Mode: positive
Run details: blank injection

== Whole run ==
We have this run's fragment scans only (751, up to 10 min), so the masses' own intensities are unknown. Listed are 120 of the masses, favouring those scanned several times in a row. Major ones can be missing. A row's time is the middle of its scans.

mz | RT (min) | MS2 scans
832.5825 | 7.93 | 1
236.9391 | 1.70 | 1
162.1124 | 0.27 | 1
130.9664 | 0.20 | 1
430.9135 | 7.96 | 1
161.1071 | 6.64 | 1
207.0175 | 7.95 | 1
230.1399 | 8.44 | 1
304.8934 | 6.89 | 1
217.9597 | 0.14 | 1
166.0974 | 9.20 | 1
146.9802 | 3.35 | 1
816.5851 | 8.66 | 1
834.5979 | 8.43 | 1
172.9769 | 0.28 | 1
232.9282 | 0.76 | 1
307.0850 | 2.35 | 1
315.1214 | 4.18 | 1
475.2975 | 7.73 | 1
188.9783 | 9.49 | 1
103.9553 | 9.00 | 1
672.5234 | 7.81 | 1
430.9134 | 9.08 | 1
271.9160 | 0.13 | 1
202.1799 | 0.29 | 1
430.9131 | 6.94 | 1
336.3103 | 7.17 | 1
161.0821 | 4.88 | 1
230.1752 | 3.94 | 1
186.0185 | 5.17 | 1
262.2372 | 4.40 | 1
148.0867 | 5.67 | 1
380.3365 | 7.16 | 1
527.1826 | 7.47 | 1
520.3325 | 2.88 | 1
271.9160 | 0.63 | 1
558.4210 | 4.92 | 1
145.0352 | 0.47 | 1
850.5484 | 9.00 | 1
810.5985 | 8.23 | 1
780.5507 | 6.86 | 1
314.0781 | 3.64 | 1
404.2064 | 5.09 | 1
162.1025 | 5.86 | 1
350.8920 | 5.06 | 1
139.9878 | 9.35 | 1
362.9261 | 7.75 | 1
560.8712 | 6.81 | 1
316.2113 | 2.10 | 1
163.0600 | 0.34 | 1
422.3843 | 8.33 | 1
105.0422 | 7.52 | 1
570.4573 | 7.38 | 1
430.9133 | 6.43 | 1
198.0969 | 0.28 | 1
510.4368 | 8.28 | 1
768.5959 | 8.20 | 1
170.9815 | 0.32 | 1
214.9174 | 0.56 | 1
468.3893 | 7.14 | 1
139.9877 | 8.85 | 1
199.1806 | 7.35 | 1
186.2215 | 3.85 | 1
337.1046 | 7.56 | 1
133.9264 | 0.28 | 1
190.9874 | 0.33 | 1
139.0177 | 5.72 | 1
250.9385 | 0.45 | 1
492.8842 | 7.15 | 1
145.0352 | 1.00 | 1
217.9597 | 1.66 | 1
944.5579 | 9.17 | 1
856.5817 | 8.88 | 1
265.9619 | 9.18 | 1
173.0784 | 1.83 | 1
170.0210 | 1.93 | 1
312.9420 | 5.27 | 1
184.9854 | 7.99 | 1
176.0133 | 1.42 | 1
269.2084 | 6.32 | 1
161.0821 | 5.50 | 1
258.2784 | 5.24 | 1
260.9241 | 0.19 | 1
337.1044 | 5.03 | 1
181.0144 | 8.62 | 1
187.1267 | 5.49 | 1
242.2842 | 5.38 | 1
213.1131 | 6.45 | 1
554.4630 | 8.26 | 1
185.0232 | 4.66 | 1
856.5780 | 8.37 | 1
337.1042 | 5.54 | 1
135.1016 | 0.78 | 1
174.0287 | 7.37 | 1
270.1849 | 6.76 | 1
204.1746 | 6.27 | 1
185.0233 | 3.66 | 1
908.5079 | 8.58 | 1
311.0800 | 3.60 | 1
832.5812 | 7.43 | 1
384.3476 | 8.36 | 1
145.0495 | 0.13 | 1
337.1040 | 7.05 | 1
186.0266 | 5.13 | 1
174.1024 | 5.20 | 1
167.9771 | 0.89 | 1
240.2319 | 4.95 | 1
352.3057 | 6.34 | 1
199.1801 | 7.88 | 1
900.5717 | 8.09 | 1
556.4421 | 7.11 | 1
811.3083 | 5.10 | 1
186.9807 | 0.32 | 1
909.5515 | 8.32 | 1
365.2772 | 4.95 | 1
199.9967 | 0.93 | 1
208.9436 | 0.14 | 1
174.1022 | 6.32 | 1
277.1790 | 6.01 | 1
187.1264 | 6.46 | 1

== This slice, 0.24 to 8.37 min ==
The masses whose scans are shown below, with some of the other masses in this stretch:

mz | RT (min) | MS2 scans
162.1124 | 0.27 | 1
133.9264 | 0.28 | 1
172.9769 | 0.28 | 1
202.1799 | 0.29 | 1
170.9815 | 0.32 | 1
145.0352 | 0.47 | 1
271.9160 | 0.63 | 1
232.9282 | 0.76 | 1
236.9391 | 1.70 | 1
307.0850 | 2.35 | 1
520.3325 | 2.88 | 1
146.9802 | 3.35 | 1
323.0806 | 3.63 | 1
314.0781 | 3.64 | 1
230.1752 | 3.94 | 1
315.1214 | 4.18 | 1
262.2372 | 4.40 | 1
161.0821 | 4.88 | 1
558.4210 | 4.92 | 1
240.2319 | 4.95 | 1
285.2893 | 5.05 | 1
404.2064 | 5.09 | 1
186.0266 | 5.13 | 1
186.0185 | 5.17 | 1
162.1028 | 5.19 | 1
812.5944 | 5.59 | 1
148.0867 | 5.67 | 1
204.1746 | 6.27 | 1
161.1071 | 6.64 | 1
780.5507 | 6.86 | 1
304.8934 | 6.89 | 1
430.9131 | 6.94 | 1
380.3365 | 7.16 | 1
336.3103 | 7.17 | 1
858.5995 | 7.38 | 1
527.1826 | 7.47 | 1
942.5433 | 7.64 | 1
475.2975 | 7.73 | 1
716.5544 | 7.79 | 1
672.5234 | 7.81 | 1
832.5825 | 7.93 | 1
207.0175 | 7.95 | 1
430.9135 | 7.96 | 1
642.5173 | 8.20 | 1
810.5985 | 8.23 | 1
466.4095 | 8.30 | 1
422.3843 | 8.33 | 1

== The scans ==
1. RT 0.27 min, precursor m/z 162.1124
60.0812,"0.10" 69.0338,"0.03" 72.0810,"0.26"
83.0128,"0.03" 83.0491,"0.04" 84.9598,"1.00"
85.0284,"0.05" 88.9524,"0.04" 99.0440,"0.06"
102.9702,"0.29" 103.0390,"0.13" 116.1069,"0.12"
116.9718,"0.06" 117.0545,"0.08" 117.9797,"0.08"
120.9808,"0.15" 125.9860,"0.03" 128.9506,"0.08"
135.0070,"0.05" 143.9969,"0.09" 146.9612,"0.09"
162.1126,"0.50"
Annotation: Composition C7H16NO3+; not identified further. A better scan would help confirm this. Much of the strong signal is not assigned to this ion.

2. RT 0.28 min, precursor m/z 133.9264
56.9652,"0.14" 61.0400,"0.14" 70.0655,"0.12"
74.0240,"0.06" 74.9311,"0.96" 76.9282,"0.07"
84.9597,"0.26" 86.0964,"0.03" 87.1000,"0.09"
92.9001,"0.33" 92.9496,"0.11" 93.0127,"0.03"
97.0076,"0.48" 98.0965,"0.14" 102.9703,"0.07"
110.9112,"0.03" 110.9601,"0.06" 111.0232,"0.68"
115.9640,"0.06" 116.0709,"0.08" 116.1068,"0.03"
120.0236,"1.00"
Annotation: Formula: undetermined. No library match.

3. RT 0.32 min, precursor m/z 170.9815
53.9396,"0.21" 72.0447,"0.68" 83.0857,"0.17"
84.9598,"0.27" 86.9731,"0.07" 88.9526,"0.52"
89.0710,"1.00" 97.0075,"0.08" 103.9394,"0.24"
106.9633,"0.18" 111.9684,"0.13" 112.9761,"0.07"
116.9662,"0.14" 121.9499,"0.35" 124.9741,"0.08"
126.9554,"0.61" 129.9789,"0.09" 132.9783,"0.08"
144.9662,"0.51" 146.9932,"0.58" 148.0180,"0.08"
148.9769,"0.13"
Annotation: Reads as inorganic or metal-containing ion. Estimated probability 0.80.

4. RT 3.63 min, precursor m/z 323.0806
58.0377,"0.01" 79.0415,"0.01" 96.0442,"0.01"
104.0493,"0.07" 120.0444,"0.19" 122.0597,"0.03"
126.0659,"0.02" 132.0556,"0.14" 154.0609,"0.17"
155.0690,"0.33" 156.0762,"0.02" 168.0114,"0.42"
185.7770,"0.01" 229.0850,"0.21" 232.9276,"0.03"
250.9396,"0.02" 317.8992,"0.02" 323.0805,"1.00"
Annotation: Ranked ion formulas (unconfirmed): C13H15N4O4S+ 0.72. Top candidate: [M+H]+ of C13H14N4O4S. If C13H15N4O4S+: fragment formulas: 168.0114 C7H6NO2S+, 156.0762 C6H10N3O2+, 154.0609 C6H8N3O2+, 132.0556 C7H6N3+, 126.0659 C5H8N3O+, 122.0597 C7H8NO+, 120.0444 C7H6NO+, 104.0493 C7H6N+. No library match.

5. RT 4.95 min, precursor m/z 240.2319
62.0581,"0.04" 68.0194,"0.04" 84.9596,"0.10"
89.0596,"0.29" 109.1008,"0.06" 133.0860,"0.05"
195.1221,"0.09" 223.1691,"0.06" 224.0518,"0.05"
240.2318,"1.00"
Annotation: Best ion formula, uncertain: C15H30NO+. A better scan would help confirm this.

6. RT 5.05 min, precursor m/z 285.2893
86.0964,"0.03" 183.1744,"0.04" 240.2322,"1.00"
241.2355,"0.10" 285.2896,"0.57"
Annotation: Tentatively N-[3-(Dimethylamino)propyl]dodecanamide, CCCCCCCCCCCC(=O)NCCCN(C)C or a related isomer (C17H36N2O, [M+H]+). Estimated probability 0.52.
Peak assignments: 285.2896: C17H37N2O+ (precursor); 240.2322: C15H30NO+

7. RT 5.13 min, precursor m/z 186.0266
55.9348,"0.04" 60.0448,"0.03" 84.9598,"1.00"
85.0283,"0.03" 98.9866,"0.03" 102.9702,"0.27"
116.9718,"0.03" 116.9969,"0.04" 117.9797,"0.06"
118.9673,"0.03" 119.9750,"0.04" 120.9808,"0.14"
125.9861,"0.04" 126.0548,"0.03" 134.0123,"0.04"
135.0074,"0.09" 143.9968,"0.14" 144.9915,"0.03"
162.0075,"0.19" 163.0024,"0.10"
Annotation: Reads as inorganic or metal-containing ion. Estimated probability 0.80.

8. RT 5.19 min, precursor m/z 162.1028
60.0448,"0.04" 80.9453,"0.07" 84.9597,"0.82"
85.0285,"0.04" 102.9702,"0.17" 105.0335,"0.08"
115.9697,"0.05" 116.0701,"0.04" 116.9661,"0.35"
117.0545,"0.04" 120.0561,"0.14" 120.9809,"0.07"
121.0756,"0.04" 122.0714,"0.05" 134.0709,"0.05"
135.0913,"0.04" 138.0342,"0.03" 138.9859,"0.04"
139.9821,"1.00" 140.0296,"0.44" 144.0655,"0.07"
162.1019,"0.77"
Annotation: Reads as inorganic or metal-containing ion. A better scan would help confirm this. Estimated probability 0.78.

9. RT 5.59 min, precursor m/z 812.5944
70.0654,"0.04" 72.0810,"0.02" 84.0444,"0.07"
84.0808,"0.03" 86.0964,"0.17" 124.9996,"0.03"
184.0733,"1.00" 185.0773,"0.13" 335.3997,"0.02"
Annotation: Formula: undetermined. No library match.

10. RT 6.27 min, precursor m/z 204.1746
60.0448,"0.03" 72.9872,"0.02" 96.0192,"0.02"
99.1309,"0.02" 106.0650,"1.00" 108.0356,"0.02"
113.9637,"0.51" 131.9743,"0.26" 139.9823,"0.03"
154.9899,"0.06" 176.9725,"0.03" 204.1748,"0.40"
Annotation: Best ion formula, uncertain: C14H22N+. The call may need more than this one scan. Estimated probability 0.83.
Peak assignments: 204.1748: C14H22N+ (precursor); 106.0650: C7H8N+

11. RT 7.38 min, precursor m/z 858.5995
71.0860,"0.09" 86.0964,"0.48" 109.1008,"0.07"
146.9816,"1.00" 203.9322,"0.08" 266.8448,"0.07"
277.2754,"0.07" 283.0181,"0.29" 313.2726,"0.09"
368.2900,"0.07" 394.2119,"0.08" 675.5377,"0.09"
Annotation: Best ion formula, uncertain: C48H86NNaO8P+. Estimated probability 0.54.
Peak assignments: 675.5377: C45H71O4+; 394.2119: C19H34NNaO4P+; 313.2726: C19H37O3+; 146.9816: C2H5NaO4P+; 109.1008: C8H13+; 86.0964: C5H12N+; 71.0860: C5H11+

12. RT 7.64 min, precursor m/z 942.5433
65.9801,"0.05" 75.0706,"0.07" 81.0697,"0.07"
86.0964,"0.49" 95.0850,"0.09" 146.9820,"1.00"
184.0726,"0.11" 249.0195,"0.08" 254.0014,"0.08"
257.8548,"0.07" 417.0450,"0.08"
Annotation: Formula: undetermined. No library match.

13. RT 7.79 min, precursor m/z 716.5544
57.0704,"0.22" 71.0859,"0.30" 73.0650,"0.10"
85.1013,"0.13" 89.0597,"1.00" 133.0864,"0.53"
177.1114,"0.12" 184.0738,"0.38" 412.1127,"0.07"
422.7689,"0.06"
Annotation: Formula: undetermined. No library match.

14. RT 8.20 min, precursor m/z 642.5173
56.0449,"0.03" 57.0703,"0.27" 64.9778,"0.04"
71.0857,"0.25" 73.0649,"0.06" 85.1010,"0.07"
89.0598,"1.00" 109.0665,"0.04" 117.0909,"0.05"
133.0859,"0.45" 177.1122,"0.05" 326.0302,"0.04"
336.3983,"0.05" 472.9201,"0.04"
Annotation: Tentatively CCCCCCCCCCCCCCCOCCOCCOCCOCCOCCOCCOCCOCCOCCO or a related isomer (C33H68O10, [M+NH4]+). Estimated probability 0.58. Likely class: Organooxygen compounds.
Peak assignments: 177.1122: C8H17O4+; 133.0859: C6H13O3+; 117.0909: C6H13O2+; 89.0598: C4H9O2+; 85.1010: C6H13+; 73.0649: C4H9O+; 71.0857: C5H11+; 57.0703: C4H9+

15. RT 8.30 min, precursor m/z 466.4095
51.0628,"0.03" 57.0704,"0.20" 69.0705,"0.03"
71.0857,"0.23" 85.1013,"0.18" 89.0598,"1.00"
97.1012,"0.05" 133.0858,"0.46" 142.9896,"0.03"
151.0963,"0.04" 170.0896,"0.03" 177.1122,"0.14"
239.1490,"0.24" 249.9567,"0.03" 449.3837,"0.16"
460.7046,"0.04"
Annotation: Tentatively CCCCCCCCCCCCCCCOCCOCCOCCOCCOCCO or a related isomer (C25H52O6, [M+NH4]+). Estimated probability 0.57. Likely class: Organooxygen compounds.
Peak assignments: 449.3837: C25H53O6+; 239.1490: C10H23O6+; 151.0963: C6H15O4+; 97.1012: C7H13+; 85.1013: C6H13+; 71.0857: C5H11+; 57.0704: C4H9+

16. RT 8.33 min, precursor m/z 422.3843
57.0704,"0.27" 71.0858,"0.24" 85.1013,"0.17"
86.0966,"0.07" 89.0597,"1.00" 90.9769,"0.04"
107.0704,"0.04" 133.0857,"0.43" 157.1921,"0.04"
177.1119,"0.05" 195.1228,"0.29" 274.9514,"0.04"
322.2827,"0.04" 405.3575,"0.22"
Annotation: Tentatively 2-[2-[2-(2-pentadecoxyethoxy)ethoxy]ethoxy]ethanol, CCCCCCCCCCCCCCCOCCOCCOCCOCCO or a related isomer (C23H48O5, [M+NH4]+). Estimated probability 0.53. Likely class: Organooxygen compounds.
Chance of each structure for C23H48O5 [M+NH4]+: 2-[2-[2-(2-pentadecoxyethoxy)ethoxy]ethoxy]ethanol, CCCCCCCCCCCCCCCOCCOCCOCCOCCO 41%; something else 59%
Peak assignments: 405.3575: C23H49O5+; 195.1228: C8H19O5+; 107.0704: C4H11O3+; 85.1013: C6H13+; 71.0858: C5H11+; 57.0704: C4H9+

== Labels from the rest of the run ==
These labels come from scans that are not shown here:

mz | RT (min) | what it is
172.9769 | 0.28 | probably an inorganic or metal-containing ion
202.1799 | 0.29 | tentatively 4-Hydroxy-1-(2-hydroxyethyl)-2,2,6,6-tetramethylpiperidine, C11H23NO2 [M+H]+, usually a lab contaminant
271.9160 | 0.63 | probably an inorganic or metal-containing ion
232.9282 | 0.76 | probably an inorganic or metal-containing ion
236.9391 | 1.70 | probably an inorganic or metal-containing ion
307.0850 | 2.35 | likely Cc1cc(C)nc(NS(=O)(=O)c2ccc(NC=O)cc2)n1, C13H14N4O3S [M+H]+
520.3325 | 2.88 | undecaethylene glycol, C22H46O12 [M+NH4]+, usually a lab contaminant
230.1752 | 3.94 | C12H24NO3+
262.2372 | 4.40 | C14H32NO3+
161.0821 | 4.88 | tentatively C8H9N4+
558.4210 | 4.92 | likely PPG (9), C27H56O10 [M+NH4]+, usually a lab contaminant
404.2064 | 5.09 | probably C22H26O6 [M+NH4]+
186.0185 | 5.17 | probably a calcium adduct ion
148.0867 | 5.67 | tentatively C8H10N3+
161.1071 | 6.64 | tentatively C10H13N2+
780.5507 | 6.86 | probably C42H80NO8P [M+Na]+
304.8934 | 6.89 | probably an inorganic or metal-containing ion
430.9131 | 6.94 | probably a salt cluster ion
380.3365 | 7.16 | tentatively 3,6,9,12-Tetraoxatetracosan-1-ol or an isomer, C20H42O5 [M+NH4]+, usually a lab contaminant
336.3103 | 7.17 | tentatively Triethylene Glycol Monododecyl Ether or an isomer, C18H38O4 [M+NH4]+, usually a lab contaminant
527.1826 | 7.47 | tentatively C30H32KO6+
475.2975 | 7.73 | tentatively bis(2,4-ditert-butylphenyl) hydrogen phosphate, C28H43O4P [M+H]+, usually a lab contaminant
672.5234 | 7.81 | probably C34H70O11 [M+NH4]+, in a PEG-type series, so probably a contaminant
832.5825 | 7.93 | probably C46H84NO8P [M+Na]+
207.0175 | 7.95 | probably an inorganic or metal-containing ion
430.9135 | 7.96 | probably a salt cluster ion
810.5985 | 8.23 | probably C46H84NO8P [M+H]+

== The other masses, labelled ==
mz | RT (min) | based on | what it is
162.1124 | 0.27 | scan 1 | probably C7H16NO3+ (the spectrum may be mixed)
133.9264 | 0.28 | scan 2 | no label
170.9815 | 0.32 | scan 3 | probably an inorganic or metal-containing ion
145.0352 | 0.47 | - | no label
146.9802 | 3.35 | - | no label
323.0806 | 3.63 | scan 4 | no label
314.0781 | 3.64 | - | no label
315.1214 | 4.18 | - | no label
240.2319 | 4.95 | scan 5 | tentatively C15H30NO+
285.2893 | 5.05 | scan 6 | tentatively N-[3-(Dimethylamino)propyl]dodecanamide or an isomer, C17H36N2O [M+H]+, usually a lab contaminant
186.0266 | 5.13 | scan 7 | probably an inorganic or metal-containing ion
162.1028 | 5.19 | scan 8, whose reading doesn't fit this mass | no label
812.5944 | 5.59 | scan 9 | no label
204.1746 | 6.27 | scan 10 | tentatively C14H22N+
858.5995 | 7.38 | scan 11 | tentatively C48H86NNaO8P+
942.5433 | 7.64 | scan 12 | no label
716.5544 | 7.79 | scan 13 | no label
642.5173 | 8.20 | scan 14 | tentatively CCCCCCCCCCCCCCCOCCOCCOCCOCCOCCOCCOCCOCCOCCO or an isomer, C33H68O10 [M+NH4]+, usually a lab contaminant
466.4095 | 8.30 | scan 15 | tentatively CCCCCCCCCCCCCCCOCCOCCOCCOCCOCCO or an isomer, C25H52O6 [M+NH4]+, usually a lab contaminant
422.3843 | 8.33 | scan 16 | tentatively 2-[2-[2-(2-pentadecoxyethoxy)ethoxy]ethoxy]ethanol or an isomer, C23H48O5 [M+NH4]+, usually a lab contaminant